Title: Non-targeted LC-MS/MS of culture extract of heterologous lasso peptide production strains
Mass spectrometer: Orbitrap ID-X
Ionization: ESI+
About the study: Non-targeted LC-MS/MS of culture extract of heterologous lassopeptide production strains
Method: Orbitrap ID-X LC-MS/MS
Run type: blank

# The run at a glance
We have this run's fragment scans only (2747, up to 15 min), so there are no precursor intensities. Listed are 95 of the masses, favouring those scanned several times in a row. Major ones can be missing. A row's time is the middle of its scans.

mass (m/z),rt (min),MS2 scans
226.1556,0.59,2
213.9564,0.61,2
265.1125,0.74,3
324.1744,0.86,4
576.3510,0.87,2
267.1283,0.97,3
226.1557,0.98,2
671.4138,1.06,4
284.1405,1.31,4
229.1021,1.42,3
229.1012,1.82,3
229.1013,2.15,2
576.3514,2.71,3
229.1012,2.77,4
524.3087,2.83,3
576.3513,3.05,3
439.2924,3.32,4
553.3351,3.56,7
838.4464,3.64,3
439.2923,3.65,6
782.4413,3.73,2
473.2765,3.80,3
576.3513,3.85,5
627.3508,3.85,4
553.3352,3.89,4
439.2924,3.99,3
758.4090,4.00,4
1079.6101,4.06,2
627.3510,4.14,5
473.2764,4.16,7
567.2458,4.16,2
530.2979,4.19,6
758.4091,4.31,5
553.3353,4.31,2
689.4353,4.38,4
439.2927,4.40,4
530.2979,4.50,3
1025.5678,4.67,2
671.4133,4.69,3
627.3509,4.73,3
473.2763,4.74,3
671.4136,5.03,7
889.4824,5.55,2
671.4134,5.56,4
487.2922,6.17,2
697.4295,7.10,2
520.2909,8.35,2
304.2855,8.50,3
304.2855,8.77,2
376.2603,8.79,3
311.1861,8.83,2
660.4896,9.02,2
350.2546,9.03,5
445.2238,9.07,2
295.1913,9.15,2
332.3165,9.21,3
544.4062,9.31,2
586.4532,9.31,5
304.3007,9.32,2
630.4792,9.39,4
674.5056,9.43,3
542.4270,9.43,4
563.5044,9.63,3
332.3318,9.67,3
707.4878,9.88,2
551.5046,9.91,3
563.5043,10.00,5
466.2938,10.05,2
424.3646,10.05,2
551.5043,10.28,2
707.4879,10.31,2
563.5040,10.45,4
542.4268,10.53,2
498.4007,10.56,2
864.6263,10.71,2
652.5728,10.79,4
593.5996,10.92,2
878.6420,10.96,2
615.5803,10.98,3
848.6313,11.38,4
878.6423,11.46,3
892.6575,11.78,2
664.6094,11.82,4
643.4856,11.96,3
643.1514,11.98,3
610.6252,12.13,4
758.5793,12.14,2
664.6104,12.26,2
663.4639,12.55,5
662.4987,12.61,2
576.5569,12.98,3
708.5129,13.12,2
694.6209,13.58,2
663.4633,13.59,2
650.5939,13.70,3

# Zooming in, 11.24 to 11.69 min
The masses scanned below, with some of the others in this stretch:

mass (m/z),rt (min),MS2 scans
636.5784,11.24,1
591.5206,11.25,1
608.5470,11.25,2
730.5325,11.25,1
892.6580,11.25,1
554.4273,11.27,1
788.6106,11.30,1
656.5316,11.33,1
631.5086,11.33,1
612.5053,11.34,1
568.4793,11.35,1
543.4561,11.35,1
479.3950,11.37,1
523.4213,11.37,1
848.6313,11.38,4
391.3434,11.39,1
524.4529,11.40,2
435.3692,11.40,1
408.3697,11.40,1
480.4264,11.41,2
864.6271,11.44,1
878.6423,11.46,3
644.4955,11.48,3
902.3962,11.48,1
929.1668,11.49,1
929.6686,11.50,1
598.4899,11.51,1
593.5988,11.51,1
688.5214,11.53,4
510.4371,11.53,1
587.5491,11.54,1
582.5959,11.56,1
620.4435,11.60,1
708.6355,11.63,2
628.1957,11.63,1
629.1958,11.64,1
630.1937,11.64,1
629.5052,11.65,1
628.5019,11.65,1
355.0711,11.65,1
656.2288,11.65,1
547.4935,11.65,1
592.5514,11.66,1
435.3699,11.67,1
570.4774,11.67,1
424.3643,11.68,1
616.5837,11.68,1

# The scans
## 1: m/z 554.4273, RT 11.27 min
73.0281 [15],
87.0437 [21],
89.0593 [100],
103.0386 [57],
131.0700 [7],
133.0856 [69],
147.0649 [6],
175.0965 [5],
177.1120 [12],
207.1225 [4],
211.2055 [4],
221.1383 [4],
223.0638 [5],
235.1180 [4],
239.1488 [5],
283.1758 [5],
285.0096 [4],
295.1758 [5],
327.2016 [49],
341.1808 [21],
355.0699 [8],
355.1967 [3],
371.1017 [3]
Ion C28H60NO9+, likely [M+NH4]+ of C28H56O9; structure open. Estimated probability 0.95. Likely class: Carboxylic acids and derivatives.
Peaks: 73.0281 = C3H5O2+; 87.0437 = C4H7O2+; 89.0593 = C4H9O2+; 103.0386 = C4H7O3+; 131.0700 = C6H11O3+; 147.0649 = C6H11O4+; 175.0965 = C8H15O4+; 207.1225 = C9H19O5+; 239.1488 = C10H23O6+; 283.1758 = C12H27O7+; 295.1758 = C13H27O7+; 327.2016 = C14H31O8+; 341.1808 = C14H29O9+

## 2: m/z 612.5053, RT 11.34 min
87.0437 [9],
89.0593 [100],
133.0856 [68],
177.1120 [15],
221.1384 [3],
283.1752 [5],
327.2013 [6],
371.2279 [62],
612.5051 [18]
Ion C32H70NO9+, likely [M+NH4]+ of C32H66O9; structure open. Estimated probability 0.95.
Peaks: 87.0437 = C4H7O2+; 283.1752 = C12H27O7+; 327.2013 = C14H31O8+; 371.2279 = C16H35O9+; 612.5051 = C32H70NO9+ precursor
Ranked candidates for C32H66O9 [M+NH4]+: CCCCCCCCCCCCCCCCOCCOCCOCCOCCOCCOCCOCCOCCO 0.49; CCCCCCCCCCCCCCC(C)OCCOCCOCCOCCOCCOCCOCCOCCO (in silico) 0.03; something else 0.48

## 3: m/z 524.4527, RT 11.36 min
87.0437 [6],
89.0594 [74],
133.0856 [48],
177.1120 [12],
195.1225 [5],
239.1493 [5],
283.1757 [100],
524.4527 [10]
Ion C28H62NO7+, likely [M+NH4]+ of C28H58O7; structure open. Estimated probability 0.94.
Peaks: 87.0437 = C4H7O2+; 195.1225 = C8H19O5+; 239.1493 = C10H23O6+; 283.1757 = C12H27O7+; 524.4527 = C28H62NO7+ precursor
Ranked candidates for C28H58O7 [M+NH4]+: CCCCCCCCCCCCCCCCOCCOCCOCCOCCOCCOCCO 0.45; CCCCCCCCCCCCCCC(C)OCCOCCOCCOCCOCCOCCO (in silico) 0.04; something else 0.51

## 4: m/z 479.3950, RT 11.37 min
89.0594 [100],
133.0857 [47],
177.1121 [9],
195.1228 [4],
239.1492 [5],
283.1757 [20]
Ion C26H55O7+, likely [M+H]+ of C26H54O7; structure open. Estimated probability 0.98.
Peaks: 239.1492 = C10H23O6+; 283.1757 = C12H27O7+
Ranked candidates for C26H54O7 [M+H]+: 3,6,9,12,15,18-Hexaoxadotriacontan-1-ol, CCCCCCCCCCCCCCOCCOCCOCCOCCOCCOCCO 0.29; CCCCCCCCCCCCC(C)OCCOCCOCCOCCOCCOCCO (in silico) 0.05; something else 0.66

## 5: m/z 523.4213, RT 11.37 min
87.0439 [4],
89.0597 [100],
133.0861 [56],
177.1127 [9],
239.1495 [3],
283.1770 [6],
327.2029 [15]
Ion C28H59O8+, likely [M+H]+ of C28H58O8; structure open. Estimated probability 0.96.
Ranked candidates for C28H58O8 [M+H]+: CCCCCCCCCCCCCCOCCOCCOCCOCCOCCOCCOCCO 0.40; CCCCCCCCCCCCC(C)OCCOCCOCCOCCOCCOCCOCCO (in silico) 0.04; something else 0.56

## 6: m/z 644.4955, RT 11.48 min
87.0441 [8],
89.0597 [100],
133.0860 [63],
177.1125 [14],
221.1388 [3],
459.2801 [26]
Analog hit: Polidocanol | CCCCCCCCCCCCOCCOCCOCCOCCOCCOCCOCCOCCOCCO | [M+NH4]+ | delta +44.0262 | +C2H4O. Likely C32H66O11, observed as [M+NH4]+. The link is tentative.
Peaks: 87.0441 = C4H7O2+; 89.0597 = C4H9O2+; 221.1388 = C10H21O5+; 459.2801 = C20H43O11+

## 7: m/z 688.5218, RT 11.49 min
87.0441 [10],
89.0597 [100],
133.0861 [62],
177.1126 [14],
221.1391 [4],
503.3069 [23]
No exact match. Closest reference: Polidocanol, CCCCCCCCCCCCOCCOCCOCCOCCOCCOCCOCCOCCOCCO ([M+NH4]+ 600.4681), shifted by +88.0524 (+C4H8O2). Likely C34H70O12, observed as [M+NH4]+. The link is tentative.
Peaks: 87.0441 = C4H7O2+; 89.0597 = C4H9O2+; 221.1391 = C10H21O5+; 503.3069 = C22H47O12+

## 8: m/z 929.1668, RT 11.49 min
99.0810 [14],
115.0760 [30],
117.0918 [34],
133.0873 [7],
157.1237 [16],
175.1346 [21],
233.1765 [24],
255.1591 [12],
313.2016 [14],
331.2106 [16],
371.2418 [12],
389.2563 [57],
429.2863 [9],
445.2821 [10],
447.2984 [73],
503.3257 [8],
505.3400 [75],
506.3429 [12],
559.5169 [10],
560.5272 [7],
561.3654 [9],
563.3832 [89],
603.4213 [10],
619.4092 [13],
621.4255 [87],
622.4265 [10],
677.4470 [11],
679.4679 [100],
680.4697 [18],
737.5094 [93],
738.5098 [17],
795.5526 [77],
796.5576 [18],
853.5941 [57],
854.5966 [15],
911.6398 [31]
Unassigned.

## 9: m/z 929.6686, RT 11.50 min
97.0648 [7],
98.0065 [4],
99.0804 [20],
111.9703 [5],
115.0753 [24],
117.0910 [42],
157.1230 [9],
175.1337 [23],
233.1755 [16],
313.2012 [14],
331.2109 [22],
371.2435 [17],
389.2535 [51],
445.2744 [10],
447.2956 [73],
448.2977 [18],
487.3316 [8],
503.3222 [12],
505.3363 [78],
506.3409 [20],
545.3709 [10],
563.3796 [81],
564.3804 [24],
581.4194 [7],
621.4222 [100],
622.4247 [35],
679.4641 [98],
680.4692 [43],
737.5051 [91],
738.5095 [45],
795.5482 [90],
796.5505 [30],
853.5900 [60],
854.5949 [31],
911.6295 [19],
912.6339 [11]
Fragments with one fitting formula: 117.0910 C6H13O2+, 115.0753 C6H11O2+, 99.0804 C6H11O+, 97.0648 C6H9O+.

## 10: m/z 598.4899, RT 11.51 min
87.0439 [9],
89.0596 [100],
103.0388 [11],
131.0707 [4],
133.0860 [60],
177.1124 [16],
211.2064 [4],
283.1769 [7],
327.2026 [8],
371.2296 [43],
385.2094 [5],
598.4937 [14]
Ion C31H68NO9+, likely [M+NH4]+ of C31H64O9; structure open. Estimated probability 0.93.
Peaks: 87.0439 = C4H7O2+; 103.0388 = C4H7O3+; 211.2064 = C14H27O+; 598.4937 = C31H68NO9+ precursor
Ranked candidates for C31H64O9 [M+NH4]+: CCCCCCCCCCCCCCCOCCOCCOCCOCCOCCOCCOCCOCCO 0.26; CCCCCCCCCCCCCC(C)OCCOCCOCCOCCOCCOCCOCCOCCO (in silico) 0.05; CC(C)CCCC(C)CCCC(C)CCOCCOCCOCCOCCOCCOCCOCCOCCO 0.04; something else 0.65

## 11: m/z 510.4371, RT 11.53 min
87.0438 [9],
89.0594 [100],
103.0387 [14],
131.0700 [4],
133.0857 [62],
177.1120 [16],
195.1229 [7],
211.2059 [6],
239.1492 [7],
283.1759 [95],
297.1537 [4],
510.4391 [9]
Ion C27H60NO7+, likely [M+NH4]+ of C27H56O7; structure open. Estimated probability 0.96.
Peaks: 87.0438 = C4H7O2+; 103.0387 = C4H7O3+; 195.1229 = C8H19O5+; 211.2059 = C14H27O+; 239.1492 = C10H23O6+; 283.1759 = C12H27O7+; 510.4391 = C27H60NO7+ precursor
Ranked candidates for C27H56O7 [M+NH4]+: CCCCCCCCCCCCCCCOCCOCCOCCOCCOCCOCCO 0.36; CCCCCCCCCCCCCC(C)OCCOCCOCCOCCOCCOCCO (in silico) 0.07; something else 0.57

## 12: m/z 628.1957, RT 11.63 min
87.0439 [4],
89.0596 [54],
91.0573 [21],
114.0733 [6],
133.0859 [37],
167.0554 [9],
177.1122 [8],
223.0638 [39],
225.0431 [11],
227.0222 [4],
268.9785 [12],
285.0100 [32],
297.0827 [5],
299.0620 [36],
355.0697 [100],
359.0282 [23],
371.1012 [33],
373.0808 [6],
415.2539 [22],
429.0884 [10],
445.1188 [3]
Likely siloxane background ion. Estimated probability 0.95.

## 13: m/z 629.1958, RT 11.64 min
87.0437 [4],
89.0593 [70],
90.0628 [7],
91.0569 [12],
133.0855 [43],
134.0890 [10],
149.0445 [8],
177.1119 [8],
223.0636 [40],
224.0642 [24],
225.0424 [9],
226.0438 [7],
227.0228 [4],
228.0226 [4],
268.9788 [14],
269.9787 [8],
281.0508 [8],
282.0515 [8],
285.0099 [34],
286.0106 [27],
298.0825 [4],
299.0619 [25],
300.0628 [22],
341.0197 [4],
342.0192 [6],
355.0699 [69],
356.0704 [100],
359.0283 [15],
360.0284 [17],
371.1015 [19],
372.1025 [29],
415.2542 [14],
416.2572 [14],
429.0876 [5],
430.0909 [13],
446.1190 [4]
Fragments with one fitting formula: 149.0445 C5H9O5+, 89.0593 C4H9O2+.

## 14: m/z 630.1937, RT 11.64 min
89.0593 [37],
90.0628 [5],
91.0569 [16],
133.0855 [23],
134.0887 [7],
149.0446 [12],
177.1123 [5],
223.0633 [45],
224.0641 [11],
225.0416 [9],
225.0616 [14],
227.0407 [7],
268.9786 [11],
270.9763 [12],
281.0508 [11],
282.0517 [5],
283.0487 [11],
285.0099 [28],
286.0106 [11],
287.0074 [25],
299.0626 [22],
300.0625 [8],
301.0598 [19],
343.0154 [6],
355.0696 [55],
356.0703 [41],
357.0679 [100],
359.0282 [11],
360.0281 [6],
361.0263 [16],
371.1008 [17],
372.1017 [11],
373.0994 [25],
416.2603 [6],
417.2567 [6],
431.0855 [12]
Fragments with one fitting formula: 149.0446 C5H9O5+, 89.0593 C4H9O2+.

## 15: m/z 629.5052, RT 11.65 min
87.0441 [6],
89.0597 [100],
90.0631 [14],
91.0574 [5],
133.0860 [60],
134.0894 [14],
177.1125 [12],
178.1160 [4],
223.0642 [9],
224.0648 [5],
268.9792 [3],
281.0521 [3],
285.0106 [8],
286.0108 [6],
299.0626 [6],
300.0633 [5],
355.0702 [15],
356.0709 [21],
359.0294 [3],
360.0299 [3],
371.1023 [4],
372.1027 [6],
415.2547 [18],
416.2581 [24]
[M+NH4]+ of C32H66O10; a weak lead is CCCCCCCCCCCCCCOCCOCCOCCOCCOCCOCCOCCOCCOCCO or something close to it. The selected precursor is its M+1 isotope peak. Estimated probability 0.57.

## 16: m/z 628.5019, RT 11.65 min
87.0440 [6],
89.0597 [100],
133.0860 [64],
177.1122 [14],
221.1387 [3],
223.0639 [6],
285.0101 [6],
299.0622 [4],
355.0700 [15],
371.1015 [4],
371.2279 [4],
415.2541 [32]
[M+NH4]+ of C32H66O10; a weak lead is CCCCCCCCCCCCCCOCCOCCOCCOCCOCCOCCOCCOCCOCCO or something close to it. Estimated probability 0.64. Likely class: Organooxygen compounds.
Peaks: 87.0440 = C4H7O2+; 89.0597 = C4H9O2+; 415.2541 = C18H39O10+

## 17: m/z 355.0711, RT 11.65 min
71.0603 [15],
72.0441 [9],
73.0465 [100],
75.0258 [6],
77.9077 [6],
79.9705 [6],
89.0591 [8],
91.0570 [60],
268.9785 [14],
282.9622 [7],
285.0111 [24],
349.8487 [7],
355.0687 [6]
Likely siloxane background ion. Estimated probability 0.95.

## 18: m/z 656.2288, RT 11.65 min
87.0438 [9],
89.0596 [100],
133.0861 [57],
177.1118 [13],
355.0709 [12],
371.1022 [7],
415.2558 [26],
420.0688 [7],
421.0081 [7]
Likely siloxane background ion. This scan alone may not settle the call. Estimated probability 0.93.

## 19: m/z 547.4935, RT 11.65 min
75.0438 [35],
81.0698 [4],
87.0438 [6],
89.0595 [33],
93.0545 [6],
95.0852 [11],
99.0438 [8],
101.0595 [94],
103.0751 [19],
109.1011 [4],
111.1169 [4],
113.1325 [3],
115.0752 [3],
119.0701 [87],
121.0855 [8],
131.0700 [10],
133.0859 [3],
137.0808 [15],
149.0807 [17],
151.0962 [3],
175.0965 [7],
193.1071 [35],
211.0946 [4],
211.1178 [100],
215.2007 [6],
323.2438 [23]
Ion formula probably C32H67O6+. This ion alone may not settle the call. Estimated probability 0.69.
Peaks: 75.0438 = C3H7O2+; 87.0438 = C4H7O2+; 93.0545 = C3H9O3+; 95.0852 = C7H11+; 99.0438 = C5H7O2+; 101.0595 = C5H9O2+; 103.0751 = C5H11O2+; 109.1011 = C8H13+; 111.1169 = C8H15+; 119.0701 = C5H11O3+; 121.0855 = C5H13O3+; 131.0700 = C6H11O3+; 137.0808 = C5H13O4+; 149.0807 = C6H13O4+; 175.0965 = C8H15O4+; 193.1071 = C8H17O5+; 211.1178 = C8H19O6+; 215.2007 = C13H27O2+; 323.2438 = C16H35O6+

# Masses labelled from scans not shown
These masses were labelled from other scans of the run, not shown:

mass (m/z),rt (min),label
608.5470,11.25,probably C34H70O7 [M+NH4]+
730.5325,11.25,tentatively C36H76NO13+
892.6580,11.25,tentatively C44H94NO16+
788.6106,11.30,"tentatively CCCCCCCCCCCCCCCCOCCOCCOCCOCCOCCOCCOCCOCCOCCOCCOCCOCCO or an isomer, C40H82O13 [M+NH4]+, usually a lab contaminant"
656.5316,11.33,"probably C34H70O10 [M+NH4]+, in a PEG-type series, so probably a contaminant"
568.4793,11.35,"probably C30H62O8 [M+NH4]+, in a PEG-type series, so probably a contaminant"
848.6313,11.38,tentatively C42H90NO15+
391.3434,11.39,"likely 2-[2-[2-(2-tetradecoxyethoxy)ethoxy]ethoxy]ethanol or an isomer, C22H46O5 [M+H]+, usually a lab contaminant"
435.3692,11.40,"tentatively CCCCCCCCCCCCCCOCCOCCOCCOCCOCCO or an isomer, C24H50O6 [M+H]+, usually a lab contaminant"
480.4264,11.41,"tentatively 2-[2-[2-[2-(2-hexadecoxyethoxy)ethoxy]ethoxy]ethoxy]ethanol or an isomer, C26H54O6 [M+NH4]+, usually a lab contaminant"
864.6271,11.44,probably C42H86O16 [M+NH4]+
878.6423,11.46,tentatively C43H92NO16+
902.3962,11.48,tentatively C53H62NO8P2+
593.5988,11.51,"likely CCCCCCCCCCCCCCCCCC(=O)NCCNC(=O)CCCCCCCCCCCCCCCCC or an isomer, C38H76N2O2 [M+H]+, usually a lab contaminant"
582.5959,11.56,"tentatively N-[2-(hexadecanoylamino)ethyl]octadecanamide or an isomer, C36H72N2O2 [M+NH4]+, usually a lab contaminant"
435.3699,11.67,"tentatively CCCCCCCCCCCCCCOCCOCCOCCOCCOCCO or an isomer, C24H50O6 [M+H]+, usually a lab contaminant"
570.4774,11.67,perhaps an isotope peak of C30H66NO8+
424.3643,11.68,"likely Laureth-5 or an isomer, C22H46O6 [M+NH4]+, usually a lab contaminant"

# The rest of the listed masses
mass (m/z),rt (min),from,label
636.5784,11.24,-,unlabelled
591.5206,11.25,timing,probably [M+H]+ of the molecule that gives 608.5470 (C34H70O7)
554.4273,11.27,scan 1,probably C28H56O9 [M+NH4]+
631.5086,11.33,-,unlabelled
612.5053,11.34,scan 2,"probably C32H66O9 [M+NH4]+, in a PEG-type series, so probably a contaminant"
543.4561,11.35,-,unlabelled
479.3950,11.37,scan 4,probably C26H54O7 [M+H]+
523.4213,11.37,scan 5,probably C28H58O8 [M+H]+
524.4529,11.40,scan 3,"probably C28H58O7 [M+NH4]+, in a PEG-type series, so probably a contaminant"
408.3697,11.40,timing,"probably [M+NH4]+ of the molecule that gives 391.3434 (C22H46O5), usually a lab contaminant"
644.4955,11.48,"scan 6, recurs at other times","probably C32H66O11 [M+NH4]+ (perhaps background, or a peak's tail)"
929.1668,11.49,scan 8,unlabelled
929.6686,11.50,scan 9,unlabelled
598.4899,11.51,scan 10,"probably C31H64O9 [M+NH4]+, in a PEG-type series, so probably a contaminant"
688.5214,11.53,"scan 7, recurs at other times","probably C34H70O12 [M+NH4]+ (perhaps background, or a peak's tail)"
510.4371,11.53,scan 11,"probably C27H56O7 [M+NH4]+, in a PEG-type series, so probably a contaminant"
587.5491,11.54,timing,"probably [M+Na]+ of the molecule that gives 582.5959 (tentatively N-[2-(hexadecanoylamino)ethyl]octadecanamide or an isomer), usually a lab contaminant"
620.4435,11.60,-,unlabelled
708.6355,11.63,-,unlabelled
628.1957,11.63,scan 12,probably a siloxane background ion
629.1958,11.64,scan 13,unlabelled
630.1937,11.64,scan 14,unlabelled
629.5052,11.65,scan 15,perhaps an isotope peak of C32H70NO10+
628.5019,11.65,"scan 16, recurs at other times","tentatively CCCCCCCCCCCCCCOCCOCCOCCOCCOCCOCCOCCOCCOCCO or an isomer, C32H66O10 [M+NH4]+, usually a lab contaminant (perhaps background, or a peak's tail)"
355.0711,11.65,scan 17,probably a siloxane background ion
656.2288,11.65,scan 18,probably a siloxane background ion
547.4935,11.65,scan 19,tentatively C32H67O6+
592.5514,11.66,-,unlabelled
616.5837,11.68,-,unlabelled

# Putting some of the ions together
- At 11.25 min, 2 masses probably come from one molecule, C34H70O7: 608.5470 [M+NH4]+ and 591.5206 [M+H]+.
- At 11.39 min, 2 masses probably come from one molecule, likely 2-[2-[2-(2-tetradecoxyethoxy)ethoxy]ethoxy]ethanol or an isomer (C22H46O5), usually a lab contaminant: 391.3434 [M+H]+ and 408.3697 [M+NH4]+.
- At 11.56 min, 2 masses probably come from one molecule, tentatively N-[2-(hexadecanoylamino)ethyl]octadecanamide or an isomer (C36H72N2O2), usually a lab contaminant: 582.5959 [M+NH4]+ and 587.5491 [M+Na]+.